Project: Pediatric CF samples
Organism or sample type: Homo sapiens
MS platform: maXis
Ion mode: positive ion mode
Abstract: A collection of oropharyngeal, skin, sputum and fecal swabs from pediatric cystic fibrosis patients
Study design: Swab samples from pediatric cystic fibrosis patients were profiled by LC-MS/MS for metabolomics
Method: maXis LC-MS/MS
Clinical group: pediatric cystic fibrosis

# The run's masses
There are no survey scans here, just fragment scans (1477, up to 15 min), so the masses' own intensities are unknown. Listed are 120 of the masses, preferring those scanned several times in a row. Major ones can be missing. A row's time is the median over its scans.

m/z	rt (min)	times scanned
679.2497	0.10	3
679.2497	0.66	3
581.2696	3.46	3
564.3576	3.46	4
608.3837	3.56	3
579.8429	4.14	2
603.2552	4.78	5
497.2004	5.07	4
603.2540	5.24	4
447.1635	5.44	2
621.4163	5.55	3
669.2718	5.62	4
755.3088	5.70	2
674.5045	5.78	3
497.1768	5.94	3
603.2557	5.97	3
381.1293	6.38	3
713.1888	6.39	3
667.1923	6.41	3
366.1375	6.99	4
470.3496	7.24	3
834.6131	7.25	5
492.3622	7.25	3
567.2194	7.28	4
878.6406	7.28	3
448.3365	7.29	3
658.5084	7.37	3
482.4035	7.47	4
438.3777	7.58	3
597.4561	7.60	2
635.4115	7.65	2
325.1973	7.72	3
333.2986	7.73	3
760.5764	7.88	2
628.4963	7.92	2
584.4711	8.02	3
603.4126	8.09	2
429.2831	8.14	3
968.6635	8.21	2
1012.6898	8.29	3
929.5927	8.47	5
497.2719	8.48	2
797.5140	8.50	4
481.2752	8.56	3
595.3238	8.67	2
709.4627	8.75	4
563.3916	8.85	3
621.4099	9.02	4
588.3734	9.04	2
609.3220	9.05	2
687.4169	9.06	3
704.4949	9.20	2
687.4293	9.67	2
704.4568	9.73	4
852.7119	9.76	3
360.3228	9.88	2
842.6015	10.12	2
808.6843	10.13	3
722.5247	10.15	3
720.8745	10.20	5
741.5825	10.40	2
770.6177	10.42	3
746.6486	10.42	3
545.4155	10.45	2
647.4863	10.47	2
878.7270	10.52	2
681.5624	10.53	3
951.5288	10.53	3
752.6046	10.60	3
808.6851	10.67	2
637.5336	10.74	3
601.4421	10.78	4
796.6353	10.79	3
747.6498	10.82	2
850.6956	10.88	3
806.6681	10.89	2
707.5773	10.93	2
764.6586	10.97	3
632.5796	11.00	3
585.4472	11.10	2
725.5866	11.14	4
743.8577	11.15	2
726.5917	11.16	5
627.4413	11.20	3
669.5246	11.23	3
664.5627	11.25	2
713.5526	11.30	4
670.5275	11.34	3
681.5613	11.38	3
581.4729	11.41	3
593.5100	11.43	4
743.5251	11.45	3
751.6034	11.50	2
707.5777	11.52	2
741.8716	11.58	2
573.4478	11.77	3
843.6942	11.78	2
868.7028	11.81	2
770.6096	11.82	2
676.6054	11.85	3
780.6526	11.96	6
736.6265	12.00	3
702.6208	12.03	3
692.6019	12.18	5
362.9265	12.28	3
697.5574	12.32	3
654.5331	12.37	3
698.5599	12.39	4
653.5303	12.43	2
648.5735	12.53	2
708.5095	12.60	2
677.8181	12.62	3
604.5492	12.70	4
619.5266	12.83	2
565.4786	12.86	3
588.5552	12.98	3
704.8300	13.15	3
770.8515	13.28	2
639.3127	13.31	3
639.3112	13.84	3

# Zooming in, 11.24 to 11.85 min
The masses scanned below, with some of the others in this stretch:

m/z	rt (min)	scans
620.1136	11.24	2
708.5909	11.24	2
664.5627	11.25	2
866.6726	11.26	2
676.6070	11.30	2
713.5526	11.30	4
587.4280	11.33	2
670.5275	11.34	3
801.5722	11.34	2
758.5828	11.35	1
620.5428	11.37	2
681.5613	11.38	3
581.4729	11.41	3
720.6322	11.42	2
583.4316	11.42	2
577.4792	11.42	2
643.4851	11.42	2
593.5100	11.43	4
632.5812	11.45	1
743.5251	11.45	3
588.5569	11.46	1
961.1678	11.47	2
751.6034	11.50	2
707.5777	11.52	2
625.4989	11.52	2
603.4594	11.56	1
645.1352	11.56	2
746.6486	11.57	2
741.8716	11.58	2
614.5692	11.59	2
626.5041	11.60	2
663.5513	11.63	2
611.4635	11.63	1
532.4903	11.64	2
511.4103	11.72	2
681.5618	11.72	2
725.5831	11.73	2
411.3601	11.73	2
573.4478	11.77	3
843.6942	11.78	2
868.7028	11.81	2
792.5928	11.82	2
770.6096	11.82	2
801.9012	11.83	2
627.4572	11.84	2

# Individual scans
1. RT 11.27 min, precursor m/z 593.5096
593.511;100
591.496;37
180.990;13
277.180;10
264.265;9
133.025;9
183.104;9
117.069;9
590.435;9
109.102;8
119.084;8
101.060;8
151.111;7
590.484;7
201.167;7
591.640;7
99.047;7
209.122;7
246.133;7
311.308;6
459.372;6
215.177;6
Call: Best ion formula, uncertain: C35H70NaO5+. Another ion of the same compound would help confirm this.

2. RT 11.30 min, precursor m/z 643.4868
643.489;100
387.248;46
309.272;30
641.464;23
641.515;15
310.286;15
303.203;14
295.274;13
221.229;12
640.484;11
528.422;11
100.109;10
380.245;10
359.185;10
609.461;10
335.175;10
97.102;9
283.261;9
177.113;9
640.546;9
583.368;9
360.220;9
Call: Best ion formula, uncertain: C38H68NaO6+. A better scan would help confirm this.

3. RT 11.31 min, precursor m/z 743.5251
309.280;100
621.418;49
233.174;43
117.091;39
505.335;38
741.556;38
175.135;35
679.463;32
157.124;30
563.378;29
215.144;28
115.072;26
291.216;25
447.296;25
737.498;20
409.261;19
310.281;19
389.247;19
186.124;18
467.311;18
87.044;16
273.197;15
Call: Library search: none. Formula: undetermined. Low-mass fragments fit 117.091 C6H13O2+, 87.044 C4H7O2+.

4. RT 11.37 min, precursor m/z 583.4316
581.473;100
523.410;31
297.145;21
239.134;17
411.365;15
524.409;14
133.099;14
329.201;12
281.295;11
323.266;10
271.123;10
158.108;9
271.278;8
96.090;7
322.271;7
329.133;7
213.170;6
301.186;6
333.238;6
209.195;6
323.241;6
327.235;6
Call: Best ion formula, uncertain: C35H60NaO5+. Another ion of the same compound would help confirm this.

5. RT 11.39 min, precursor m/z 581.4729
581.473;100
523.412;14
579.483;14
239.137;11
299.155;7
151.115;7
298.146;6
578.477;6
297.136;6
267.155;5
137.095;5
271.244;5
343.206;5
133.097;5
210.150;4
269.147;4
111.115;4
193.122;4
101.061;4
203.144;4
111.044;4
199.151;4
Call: Best ion formula, uncertain: C33H66NaO6+. Another ion of the same compound would help confirm this.

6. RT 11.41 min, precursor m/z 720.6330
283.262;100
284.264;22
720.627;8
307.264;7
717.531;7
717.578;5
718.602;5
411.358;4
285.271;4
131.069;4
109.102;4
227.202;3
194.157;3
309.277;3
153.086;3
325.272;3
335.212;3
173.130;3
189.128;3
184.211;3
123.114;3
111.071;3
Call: Tentatively CCCCCCCCCCCCCCCC(=O)OCCOCCOCCOCCOCCOCCOCCCCCCCCCCCCC or a related isomer (C41H82O8, [M+NH4]+).
Peak formulas, by exact mass:
- 283.262 C18H35O2+
- 720.627 precursor

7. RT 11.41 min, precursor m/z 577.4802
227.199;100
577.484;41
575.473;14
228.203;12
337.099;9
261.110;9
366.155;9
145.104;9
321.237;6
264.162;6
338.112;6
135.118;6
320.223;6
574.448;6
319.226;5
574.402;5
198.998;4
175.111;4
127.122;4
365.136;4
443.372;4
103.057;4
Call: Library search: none. Formula candidates: C36H65O5+, score 0.22.

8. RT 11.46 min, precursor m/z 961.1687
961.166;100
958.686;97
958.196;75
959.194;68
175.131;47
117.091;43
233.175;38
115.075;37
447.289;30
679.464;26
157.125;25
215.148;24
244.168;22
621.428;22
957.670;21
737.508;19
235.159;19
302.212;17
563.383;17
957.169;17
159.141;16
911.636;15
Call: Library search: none. Formula: undetermined. Low-mass fragments fit 117.091 C6H13O2+, 115.075 C6H11O2+.

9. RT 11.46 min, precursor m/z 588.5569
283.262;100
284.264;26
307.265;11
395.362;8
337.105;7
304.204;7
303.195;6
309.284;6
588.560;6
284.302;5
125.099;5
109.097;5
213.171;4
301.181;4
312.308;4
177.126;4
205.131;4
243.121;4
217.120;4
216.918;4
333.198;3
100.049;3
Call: Likely formula C35H70O5 ([M+NH4]+, ion C35H74NO5+). A better scan would help confirm this.
Peak formulas, by exact mass:
- 283.262 C18H35O2+
- 588.560 precursor
Candidates for C35H70O5 [M+NH4]+, with the chance of each:
- 2-[2-(2-tridecoxyethoxy)ethoxy]ethyl hexadecanoate, CCCCCCCCCCCCCCCC(=O)OCCOCCOCCOCCCCCCCCCCCCC 0.37
- none of these 0.63

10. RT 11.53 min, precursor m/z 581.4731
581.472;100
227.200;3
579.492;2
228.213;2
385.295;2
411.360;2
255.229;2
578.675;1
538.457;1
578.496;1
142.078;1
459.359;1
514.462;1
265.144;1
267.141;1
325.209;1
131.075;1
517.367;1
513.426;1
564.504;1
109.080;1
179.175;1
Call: Best ion formula, uncertain: C33H66NaO6+. Another ion of the same compound would help confirm this.

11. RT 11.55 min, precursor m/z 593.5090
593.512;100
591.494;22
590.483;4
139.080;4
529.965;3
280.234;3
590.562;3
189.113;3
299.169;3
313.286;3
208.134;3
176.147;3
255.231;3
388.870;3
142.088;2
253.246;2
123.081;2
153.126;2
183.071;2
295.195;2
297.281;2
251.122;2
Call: Appears at about the same time as scan 9, and the two masses fit one molecule, C35H70O5, as [M+NH4]+ there and [M+Na]+ here. That would make the ion C35H70NaO5+.

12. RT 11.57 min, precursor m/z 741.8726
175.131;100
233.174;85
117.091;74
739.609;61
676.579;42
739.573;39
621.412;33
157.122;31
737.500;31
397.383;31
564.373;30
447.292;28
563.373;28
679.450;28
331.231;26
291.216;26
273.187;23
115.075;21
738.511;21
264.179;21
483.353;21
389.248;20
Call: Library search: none. Formula: undetermined. Low-mass fragments fit 157.122 C9H17O2+, 117.091 C6H13O2+, 115.075 C6H11O2+.

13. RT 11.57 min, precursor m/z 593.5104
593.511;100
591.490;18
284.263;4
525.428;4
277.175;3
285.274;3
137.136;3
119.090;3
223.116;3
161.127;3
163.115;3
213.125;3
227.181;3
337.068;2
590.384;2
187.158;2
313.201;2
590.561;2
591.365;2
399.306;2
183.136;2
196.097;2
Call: Appears at about the same time as scan 9, and together they fit one molecule, C35H70O5, as [M+NH4]+ there and [M+Na]+ here. The ion is then C35H70NaO5+.

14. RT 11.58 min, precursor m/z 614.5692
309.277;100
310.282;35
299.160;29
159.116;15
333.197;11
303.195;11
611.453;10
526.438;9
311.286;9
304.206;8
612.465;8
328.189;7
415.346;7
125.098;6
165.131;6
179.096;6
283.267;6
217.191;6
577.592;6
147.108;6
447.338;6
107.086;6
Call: Best ion formula, uncertain: C37H76NO5+.
Peak formulas, by exact mass:
- 159.116 C12H15+
- 309.277 C20H37O2+

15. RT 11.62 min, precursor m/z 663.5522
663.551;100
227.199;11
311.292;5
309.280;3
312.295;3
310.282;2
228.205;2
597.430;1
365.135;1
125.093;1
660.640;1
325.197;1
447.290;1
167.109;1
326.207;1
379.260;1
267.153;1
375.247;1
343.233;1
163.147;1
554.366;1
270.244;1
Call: Best ion formula, uncertain: C41H75O6+. A better scan would help confirm this.

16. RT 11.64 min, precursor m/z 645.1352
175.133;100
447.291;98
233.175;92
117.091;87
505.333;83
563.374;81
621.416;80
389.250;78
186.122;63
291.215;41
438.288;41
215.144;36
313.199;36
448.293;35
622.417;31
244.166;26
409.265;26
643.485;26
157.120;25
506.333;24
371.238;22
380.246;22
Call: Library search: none. Formula: undetermined. Low-mass fragments fit 117.091 C6H13O2+.

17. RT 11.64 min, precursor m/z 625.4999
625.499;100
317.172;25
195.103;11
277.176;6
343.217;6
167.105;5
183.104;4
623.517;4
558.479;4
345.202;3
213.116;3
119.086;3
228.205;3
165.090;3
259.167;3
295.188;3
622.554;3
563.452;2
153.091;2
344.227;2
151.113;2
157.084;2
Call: Best ion formula, uncertain: C35H70NaO7+. Another ion of the same compound would help confirm this.

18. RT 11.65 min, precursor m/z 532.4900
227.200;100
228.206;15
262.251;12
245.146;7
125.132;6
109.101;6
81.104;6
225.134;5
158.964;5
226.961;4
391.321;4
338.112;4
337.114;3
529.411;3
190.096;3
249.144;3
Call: Likely formula C31H62O5 ([M+NH4]+, ion C31H66NO5+). Class: Fatty Acyls. A better scan would help confirm this.
Peak formulas, by exact mass:
- 109.101 C8H13+
- 125.132 C9H17+
- 227.200 C14H27O2+
Candidates for C31H62O5 [M+NH4]+, with the chance of each:
- 2-[2-(2-tridecoxyethoxy)ethoxy]ethyl dodecanoate, CCCCCCCCCCCCCOCCOCCOCCOC(=O)CCCCCCCCCCC 0.28
- none of these 0.72

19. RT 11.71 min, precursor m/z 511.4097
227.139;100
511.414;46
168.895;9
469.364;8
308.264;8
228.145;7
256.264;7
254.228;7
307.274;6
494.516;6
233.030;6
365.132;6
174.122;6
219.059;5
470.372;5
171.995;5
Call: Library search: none. Formula candidates: C29H55N2O5+, score 0.15.

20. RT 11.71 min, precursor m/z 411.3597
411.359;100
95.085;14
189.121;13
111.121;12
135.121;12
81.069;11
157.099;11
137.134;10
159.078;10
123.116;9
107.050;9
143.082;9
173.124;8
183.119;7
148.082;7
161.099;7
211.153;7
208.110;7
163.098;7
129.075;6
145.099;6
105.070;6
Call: Ion formula C29H47O+; adduct and structure open. A better scan would help confirm this.

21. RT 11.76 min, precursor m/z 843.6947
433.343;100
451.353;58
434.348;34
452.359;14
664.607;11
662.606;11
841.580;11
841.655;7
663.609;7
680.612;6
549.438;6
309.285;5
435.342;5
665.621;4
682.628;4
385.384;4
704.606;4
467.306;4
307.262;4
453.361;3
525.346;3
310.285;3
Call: Best ion formula, uncertain: C58H92NaO2+.
Peak formulas, by exact mass:
- 433.343 C29H46NaO+
- 451.353 C29H48NaO2+
- 663.609 C46H79O2+

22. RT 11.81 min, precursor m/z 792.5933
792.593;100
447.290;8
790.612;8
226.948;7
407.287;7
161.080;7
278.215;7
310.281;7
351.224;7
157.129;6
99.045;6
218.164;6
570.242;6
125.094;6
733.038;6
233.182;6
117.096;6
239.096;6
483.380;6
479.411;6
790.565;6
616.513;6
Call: Ion formula C44H83NNaO9+; adduct and structure open. Another ion of the same compound would help confirm this.

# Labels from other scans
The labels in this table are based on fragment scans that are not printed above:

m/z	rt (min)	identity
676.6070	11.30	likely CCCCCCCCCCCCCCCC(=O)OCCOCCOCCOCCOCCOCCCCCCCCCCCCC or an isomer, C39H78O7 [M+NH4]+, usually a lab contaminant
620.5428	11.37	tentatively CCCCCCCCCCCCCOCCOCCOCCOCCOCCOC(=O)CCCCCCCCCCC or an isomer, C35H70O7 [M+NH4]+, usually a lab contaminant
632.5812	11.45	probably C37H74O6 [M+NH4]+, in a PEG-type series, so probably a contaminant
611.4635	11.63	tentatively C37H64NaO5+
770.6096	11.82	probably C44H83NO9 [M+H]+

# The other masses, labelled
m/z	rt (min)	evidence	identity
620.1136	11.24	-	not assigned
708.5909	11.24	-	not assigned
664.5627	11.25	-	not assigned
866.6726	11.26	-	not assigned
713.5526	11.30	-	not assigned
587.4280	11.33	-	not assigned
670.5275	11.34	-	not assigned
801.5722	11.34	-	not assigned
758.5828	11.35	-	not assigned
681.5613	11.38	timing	probably [M+Na]+ of the molecule that gives 676.6070 (C39H78O7), usually a lab contaminant
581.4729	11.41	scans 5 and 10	tentatively C33H66NaO6+
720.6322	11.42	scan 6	tentatively CCCCCCCCCCCCCCCC(=O)OCCOCCOCCOCCOCCOCCOCCCCCCCCCCCCC or an isomer, C41H82O8 [M+NH4]+, usually a lab contaminant
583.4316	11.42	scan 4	tentatively C35H60NaO5+
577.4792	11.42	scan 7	not assigned
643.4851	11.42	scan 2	tentatively C38H68NaO6+
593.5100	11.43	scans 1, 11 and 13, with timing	probably [M+Na]+ of the molecule that gives 588.5569 (C35H70O5), in a PEG-type series, so probably a contaminant
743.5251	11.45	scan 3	not assigned
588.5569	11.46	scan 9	probably C35H70O5 [M+NH4]+, in a PEG-type series, so probably a contaminant
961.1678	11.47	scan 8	not assigned
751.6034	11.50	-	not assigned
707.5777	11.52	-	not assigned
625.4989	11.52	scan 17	tentatively C35H70NaO7+
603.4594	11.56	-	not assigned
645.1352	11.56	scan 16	not assigned
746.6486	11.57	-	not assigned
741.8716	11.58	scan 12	not assigned
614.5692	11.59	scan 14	tentatively C37H76NO5+
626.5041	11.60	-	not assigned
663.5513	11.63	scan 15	tentatively C41H75O6+
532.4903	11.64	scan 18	probably C31H62O5 [M+NH4]+
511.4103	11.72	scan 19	not assigned
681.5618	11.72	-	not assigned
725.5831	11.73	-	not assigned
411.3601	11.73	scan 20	probably C29H47O+
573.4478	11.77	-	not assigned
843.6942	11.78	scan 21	tentatively C58H92NaO2+
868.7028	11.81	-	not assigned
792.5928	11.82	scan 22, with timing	probably [M+Na]+ of the molecule that gives 770.6096 (C44H83NO9)
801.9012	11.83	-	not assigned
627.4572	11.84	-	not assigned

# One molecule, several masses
- At 11.30 min, 2 masses probably come from one molecule, likely CCCCCCCCCCCCCCCC(=O)OCCOCCOCCOCCOCCOCCCCCCCCCCCCC or an isomer (C39H78O7), usually a lab contaminant: 676.6070 [M+NH4]+ and 681.5613 [M+Na]+.
- At 11.46 min, 2 masses probably come from one molecule, C35H70O5, in a PEG-type series, so probably a contaminant: 588.5569 [M+NH4]+ and 593.5100 [M+Na]+.
- At 11.82 min, 2 masses probably come from one molecule, C44H83NO9: 770.6096 [M+H]+ and 792.5928 [M+Na]+.